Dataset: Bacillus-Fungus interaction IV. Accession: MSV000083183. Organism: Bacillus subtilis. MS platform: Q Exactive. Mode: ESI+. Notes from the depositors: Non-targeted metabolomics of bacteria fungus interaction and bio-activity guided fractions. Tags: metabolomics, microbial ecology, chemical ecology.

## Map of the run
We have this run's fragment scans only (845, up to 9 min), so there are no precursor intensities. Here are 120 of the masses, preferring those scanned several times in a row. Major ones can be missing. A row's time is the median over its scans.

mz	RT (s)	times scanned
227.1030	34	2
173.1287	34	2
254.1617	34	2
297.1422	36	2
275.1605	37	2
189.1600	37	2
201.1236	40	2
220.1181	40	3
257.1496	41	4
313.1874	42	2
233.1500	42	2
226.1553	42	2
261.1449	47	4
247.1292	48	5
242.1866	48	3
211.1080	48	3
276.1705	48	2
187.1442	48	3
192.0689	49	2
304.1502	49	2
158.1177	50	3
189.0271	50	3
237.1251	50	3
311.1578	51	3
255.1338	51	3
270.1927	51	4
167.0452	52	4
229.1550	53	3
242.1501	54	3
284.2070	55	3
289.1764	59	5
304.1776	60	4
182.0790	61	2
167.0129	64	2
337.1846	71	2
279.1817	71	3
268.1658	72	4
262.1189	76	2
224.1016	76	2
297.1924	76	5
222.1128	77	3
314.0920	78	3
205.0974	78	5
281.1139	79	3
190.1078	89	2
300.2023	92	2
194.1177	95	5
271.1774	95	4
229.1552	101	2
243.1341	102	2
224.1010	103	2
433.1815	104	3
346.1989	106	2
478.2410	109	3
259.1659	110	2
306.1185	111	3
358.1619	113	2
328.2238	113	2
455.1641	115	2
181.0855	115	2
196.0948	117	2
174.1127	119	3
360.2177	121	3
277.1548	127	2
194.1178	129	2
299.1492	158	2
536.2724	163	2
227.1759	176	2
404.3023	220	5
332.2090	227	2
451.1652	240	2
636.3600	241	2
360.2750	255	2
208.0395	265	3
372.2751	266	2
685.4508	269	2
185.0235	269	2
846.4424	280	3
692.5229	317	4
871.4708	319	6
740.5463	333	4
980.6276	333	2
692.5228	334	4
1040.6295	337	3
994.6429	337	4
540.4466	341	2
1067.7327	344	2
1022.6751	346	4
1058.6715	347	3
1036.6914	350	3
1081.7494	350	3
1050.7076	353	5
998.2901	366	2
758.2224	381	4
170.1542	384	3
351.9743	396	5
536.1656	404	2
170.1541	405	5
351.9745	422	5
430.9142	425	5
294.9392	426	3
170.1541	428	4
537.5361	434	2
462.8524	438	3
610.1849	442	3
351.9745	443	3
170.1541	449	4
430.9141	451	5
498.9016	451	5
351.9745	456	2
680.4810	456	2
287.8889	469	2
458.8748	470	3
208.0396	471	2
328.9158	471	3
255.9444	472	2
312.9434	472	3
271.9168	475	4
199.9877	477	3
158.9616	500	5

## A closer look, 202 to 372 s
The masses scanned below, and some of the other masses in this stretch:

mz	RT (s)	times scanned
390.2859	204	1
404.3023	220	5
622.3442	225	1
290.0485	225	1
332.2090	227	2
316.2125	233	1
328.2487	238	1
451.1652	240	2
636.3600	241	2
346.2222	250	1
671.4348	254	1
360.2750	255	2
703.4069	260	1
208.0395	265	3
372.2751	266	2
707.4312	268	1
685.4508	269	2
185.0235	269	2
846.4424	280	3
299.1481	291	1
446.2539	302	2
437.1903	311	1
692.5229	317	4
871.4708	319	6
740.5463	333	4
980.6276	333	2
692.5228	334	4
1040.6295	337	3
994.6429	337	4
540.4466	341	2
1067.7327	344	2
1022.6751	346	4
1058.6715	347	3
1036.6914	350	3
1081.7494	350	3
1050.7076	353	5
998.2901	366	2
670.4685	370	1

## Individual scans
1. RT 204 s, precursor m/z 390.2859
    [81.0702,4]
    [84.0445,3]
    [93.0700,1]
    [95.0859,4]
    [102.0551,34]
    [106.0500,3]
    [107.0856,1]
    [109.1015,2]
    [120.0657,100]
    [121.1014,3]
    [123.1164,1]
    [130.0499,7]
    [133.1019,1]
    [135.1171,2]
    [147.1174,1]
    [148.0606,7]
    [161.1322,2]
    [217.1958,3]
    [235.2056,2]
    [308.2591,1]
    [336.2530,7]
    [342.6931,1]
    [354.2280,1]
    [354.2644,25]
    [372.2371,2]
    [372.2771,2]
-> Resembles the [M+H]+ spectrum of Thr-C15:0 (CCCCCCCCCCCCCCC(=O)NC(C(=O)O)C(C)O, m/z 344.2795); the precursor differs by +CH2O2. (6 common, 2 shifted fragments) Likely C20H39NO6, observed as [M+H]+. The formula is firmer than the structure.
Assigned peaks: 148.0606 = C5H10NO4+; 130.0499 = C5H8NO3+; 123.1164 = C9H15+; 120.0657 = C4H10NO3+; 109.1015 = C8H13+; 102.0551 = C4H8NO2+; 95.0859 = C7H11+; 84.0445 = C4H6NO+; 81.0702 = C6H9+

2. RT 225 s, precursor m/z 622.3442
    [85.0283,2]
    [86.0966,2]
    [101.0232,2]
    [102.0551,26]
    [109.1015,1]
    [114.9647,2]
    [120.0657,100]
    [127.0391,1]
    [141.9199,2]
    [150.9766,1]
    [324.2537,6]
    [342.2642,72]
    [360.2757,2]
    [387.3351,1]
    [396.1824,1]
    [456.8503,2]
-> Composition C29H52NO13+; not identified further.
Assigned peaks: 342.2642 = C19H36NO4+; 324.2537 = C19H34NO3+; 120.0657 = C4H10NO3+; 102.0551 = C4H8NO2+

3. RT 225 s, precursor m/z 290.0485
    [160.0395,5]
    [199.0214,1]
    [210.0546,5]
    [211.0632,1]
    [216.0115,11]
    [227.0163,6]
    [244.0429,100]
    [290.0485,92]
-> Likely formula C14H11NO4S ([M+H]+, ion C14H12NO4S+).
Assigned peaks: 290.0485 = precursor; 244.0429 = C13H10NO2S+; 227.0163 = C13H7O2S+; 216.0115 = C11H6NO2S+; 210.0546 = C13H8NO2+; 160.0395 = C9H6NO2+

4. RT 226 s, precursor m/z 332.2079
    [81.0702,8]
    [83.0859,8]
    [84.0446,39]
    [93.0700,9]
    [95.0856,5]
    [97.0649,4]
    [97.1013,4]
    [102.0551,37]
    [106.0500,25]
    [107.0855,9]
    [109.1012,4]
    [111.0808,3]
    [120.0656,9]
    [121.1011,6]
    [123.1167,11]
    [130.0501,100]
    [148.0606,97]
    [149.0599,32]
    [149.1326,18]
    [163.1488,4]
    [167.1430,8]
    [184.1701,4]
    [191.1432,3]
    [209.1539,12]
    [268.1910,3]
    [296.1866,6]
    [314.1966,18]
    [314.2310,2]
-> Likely formula C16H29NO6 ([M+H]+, ion C16H30NO6+). Likely class: Carboxylic acids and derivatives.
Structure candidates for C16H29NO6 [M+H]+, most likely first: 0.12 3-hydroxyundecanoyl glutamic acid, CCCCCCCCC(O)CC(=O)NC(CCC(=O)O)C(=O)O (in silico); 0.88 something else
Assigned peaks: 314.1966 = C16H28NO5+; 296.1866 = C16H26NO4+; 209.1539 = C13H21O2+; 184.1701 = C11H22NO+; 167.1430 = C11H19O+; 163.1488 = C12H19+; 149.1326 = C11H17+; 149.0599 = C9H9O2+; 148.0606 = C5H10NO4+; 130.0501 = C5H8NO3+; 123.1167 = C9H15+; 121.1011 = C9H13+; 120.0656 = C4H10NO3+; 107.0855 = C8H11+; 106.0500 = C3H8NO3+; 102.0551 = C4H8NO2+; 97.1013 = C7H13+; 95.0856 = C7H11+; 93.0700 = C7H9+; 84.0446 = C4H6NO+; 83.0859 = C6H11+; 81.0702 = C6H9+

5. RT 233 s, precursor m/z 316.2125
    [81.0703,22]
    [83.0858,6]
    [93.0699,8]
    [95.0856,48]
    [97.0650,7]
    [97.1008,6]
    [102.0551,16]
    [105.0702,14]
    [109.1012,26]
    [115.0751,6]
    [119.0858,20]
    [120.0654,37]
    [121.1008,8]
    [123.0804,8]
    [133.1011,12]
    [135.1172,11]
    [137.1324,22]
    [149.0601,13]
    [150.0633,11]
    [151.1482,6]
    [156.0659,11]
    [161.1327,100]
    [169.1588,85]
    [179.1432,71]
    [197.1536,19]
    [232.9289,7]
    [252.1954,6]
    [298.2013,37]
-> Likely formula C16H29NO5 ([M+H]+, ion C16H30NO5+).
Assigned peaks: 298.2013 = C16H28NO4+; 252.1954 = C15H26NO2+; 197.1536 = C12H21O2+; 179.1432 = C12H19O+; 169.1588 = C11H21O+; 161.1327 = C12H17+; 156.0659 = C7H10NO3+; 151.1482 = C11H19+; 149.0601 = C9H9O2+; 137.1324 = C10H17+; 135.1172 = C10H15+; 133.1011 = C10H13+; 123.0804 = C8H11O+; 121.1008 = C9H13+; 120.0654 = C4H10NO3+; 119.0858 = C9H11+; 115.0751 = C6H11O2+; 109.1012 = C8H13+; 105.0702 = C8H9+; 102.0551 = C4H8NO2+; 97.1008 = C7H13+; 97.0650 = C6H9O+; 95.0856 = C7H11+; 93.0699 = C7H9+; 83.0858 = C6H11+; 81.0703 = C6H9+

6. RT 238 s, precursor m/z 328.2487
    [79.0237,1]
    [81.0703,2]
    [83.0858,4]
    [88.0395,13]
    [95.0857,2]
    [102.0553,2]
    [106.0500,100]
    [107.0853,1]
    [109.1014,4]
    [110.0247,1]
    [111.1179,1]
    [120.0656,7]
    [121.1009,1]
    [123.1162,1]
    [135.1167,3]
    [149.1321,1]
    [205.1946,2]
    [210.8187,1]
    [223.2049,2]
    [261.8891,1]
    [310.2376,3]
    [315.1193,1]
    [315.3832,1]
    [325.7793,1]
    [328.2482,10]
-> Likely formula C18H33NO4 ([M+H]+, ion C18H34NO4+).
Assigned peaks: 328.2482 = precursor; 120.0656 = C4H10NO3+; 109.1014 = C8H13+; 106.0500 = C3H8NO3+; 88.0395 = C3H6NO2+; 83.0858 = C6H11+

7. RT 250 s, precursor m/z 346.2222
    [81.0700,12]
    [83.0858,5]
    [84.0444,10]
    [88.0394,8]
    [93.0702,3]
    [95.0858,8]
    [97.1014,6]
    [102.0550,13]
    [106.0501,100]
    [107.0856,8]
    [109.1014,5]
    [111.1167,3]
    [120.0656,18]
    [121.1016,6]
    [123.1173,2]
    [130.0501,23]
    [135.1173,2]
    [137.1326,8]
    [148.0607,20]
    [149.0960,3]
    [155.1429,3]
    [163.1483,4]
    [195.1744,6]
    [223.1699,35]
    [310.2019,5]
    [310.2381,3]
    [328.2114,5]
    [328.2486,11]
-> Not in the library, but it fragments like 3-hydroxylauroyl serine (CCCCCCCCCC(O)CC(=O)NC(CO)C(=O)O) offset by +42.0106 = +C2H2O. (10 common, 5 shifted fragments) Ion C17H32NO6+, neutral C17H31NO6. Treat the relationship as a lead only.
Assigned peaks: 328.2114 = C17H30NO5+; 310.2019 = C17H28NO4+; 223.1699 = C14H23O2+; 163.1483 = C12H19+; 149.0960 = C10H13O+; 148.0607 = C5H10NO4+; 130.0501 = C5H8NO3+; 121.1016 = C9H13+; 111.1167 = C8H15+; 109.1014 = C8H13+; 107.0856 = C8H11+; 106.0501 = C3H8NO3+; 102.0550 = C4H8NO2+; 97.1014 = C7H13+; 95.0858 = C7H11+; 93.0702 = C7H9+; 88.0394 = C3H6NO2+; 84.0444 = C4H6NO+; 83.0858 = C6H11+; 81.0700 = C6H9+

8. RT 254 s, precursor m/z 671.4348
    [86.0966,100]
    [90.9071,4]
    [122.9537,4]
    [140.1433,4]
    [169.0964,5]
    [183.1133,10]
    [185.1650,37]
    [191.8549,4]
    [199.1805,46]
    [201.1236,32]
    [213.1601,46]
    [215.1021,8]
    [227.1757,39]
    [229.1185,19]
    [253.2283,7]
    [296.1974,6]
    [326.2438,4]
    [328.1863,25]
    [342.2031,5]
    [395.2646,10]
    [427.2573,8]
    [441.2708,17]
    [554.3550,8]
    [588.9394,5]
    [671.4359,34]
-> Likely formula C32H58N6O9 ([M+H]+, ion C32H59N6O9+).
Assigned peaks: 671.4359 = precursor; 554.3550 = C27H48N5O7+; 441.2708 = C21H37N4O6+; 342.2031 = C16H28N3O5+; 328.1863 = C15H26N3O5+; 326.2438 = C17H32N3O3+; 296.1974 = C15H26N3O3+; 253.2283 = C15H29N2O+; 229.1185 = C10H17N2O4+; 227.1757 = C12H23N2O2+; 215.1021 = C9H15N2O4+; 213.1601 = C11H21N2O2+; 201.1236 = C9H17N2O3+; 199.1805 = C11H23N2O+; 185.1650 = C10H21N2O+; 183.1133 = C9H15N2O2+; 169.0964 = C8H13N2O2+; 140.1433 = C9H18N+; 86.0966 = C5H12N+

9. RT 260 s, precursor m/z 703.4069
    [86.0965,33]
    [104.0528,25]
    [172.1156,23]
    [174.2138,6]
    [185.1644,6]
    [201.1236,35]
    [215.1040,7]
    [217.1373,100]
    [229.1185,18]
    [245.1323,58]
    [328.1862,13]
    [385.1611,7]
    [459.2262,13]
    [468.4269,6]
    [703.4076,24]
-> Likely formula C32H58N6O9S ([M+H]+, ion C32H59N6O9S+).
Assigned peaks: 703.4076 = precursor; 468.4269 = C26H54N5O2+; 459.2262 = C20H35N4O6S+; 328.1862 = C15H26N3O5+; 229.1185 = C10H17N2O4+; 217.1373 = C10H21N2OS+; 215.1040 = C10H11N6+; 201.1236 = C9H17N2O3+; 185.1644 = C10H21N2O+; 172.1156 = C9H18NS+; 104.0528 = C4H10NS+; 86.0965 = C5H12N+

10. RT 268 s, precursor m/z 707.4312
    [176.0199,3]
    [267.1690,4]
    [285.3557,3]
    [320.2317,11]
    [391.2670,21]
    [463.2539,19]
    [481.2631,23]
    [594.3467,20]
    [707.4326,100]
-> Likely formula C33H60N6O9 ([M+Na]+, ion C33H60N6NaO9+).
Assigned peaks: 707.4326 = precursor; 594.3467 = C27H49N5NaO8+; 320.2317 = C16H31N3NaO2+; 267.1690 = C12H24N2NaO3+

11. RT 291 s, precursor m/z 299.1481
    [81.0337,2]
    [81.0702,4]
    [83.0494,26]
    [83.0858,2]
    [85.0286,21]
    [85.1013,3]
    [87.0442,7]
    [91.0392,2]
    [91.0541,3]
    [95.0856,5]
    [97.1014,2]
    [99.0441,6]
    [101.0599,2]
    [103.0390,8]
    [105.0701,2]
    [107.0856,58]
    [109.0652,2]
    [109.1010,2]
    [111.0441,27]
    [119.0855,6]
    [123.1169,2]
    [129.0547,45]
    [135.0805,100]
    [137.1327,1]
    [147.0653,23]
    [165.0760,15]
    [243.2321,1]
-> Likely formula C15H22O6 ([M+H]+, ion C15H23O6+).
Structure candidates for C15H22O6 [M+H]+, most likely first: 0.10 Cc1ccc(C2OCC(O)C(C(O)C(O)CO)O2)cc1C; 0.08 Cc1ccc(C2OC(CO)C(O)C(C(O)CO)O2)cc1C; 0.06 Cc1ccc(C2OCC(O)C(C(O)C(O)CO)O2)c(C)c1; 0.76 something else
Assigned peaks: 165.0760 = C6H13O5+; 147.0653 = C6H11O4+; 135.0805 = C9H11O+; 129.0547 = C6H9O3+; 119.0855 = C9H11+; 111.0441 = C6H7O2+; 107.0856 = C8H11+; 103.0390 = C4H7O3+; 99.0441 = C5H7O2+; 95.0856 = C7H11+; 87.0442 = C4H7O2+; 85.0286 = C4H5O2+; 83.0494 = C5H7O+

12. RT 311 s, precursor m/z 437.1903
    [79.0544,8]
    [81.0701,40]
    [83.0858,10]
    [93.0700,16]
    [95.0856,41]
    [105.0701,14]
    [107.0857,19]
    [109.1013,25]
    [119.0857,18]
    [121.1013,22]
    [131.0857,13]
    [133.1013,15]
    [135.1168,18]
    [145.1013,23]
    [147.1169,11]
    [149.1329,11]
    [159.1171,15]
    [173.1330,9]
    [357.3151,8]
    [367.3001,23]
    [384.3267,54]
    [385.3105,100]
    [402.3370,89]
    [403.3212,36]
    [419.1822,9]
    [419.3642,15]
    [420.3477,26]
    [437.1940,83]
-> Small ions: 173.1330 C13H17+, 159.1171 C12H15+, 149.1329 C11H17+, 147.1169 C11H15+, 145.1013 C11H13+, 135.1168 C10H15+, 133.1013 C10H13+, 131.0857 C10H11+, 121.1013 C9H13+, 119.0857 C9H11+, 109.1013 C8H13+, 107.0857 C8H11+, 105.0701 C8H9+, 95.0856 C7H11+, 93.0700 C7H9+, 83.0858 C6H11+, 81.0701 C6H9+, 79.0544 C6H7+. No formula scored well. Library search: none.

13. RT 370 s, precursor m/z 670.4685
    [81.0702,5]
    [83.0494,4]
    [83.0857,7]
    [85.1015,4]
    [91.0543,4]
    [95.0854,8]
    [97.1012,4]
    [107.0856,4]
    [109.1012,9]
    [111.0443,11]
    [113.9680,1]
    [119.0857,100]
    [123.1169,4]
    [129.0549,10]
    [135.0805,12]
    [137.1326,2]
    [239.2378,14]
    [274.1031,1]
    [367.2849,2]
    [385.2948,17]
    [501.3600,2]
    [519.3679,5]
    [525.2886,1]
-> Likely formula C40H60O7 ([M+NH4]+, ion C40H64NO7+).
Assigned peaks: 519.3679 = C31H51O6+; 385.2948 = C22H41O5+; 239.2378 = C16H31O+; 135.0805 = C9H11O+; 129.0549 = C6H9O3+; 123.1169 = C9H15+; 119.0857 = C9H11+; 111.0443 = C6H7O2+; 109.1012 = C8H13+; 95.0854 = C7H11+; 85.1015 = C6H13+; 83.0857 = C6H11+; 81.0702 = C6H9+

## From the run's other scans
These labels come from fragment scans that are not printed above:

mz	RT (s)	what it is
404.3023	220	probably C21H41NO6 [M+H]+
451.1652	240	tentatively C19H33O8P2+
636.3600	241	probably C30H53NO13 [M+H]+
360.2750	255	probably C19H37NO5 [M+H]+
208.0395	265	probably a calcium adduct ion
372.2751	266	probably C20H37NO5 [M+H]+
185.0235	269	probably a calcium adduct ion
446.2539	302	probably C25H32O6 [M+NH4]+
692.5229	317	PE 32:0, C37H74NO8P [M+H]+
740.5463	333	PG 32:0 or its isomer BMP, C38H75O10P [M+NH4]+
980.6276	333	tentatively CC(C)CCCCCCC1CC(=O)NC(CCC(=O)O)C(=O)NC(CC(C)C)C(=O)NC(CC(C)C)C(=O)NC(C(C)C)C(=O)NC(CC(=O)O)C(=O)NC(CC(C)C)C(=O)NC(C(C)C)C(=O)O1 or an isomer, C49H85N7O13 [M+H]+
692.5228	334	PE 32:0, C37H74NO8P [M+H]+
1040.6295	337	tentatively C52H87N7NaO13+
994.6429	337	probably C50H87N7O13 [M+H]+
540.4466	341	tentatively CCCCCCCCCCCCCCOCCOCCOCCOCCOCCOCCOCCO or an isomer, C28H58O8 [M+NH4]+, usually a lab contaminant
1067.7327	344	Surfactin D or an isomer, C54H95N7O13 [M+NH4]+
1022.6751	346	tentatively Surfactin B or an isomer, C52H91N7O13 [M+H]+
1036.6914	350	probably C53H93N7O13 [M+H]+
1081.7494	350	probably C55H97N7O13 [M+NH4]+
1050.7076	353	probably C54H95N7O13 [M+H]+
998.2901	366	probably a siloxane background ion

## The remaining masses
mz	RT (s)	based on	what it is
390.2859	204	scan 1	probably C20H39NO6 [M+H]+
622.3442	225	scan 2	C29H52NO13+
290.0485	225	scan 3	probably C14H11NO4S [M+H]+
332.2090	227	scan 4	probably C16H29NO6 [M+H]+
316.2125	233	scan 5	probably C16H29NO5 [M+H]+
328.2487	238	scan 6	probably C18H33NO4 [M+H]+
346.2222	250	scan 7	C17H32NO6+
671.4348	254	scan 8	probably C32H58N6O9 [M+H]+
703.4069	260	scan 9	probably C32H58N6O9S [M+H]+
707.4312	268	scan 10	probably C33H60N6O9 [M+Na]+
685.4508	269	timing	probably [M+H]+ of the molecule that gives 707.4312 (C33H60N6O9)
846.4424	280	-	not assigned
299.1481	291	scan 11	probably C15H22O6 [M+H]+
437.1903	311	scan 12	not assigned
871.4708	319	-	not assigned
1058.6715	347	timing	probably [M+Na]+ of the molecule that gives 1036.6914 (C53H93N7O13)
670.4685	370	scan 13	probably C40H60O7 [M+NH4]+

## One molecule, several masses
- At 268 s, 2 masses probably come from one molecule, C33H60N6O9: 707.4312 [M+Na]+ and 685.4508 [M+H]+.
- At 350 s, 2 masses probably come from one molecule, C53H93N7O13: 1036.6914 [M+H]+ and 1058.6715 [M+Na]+.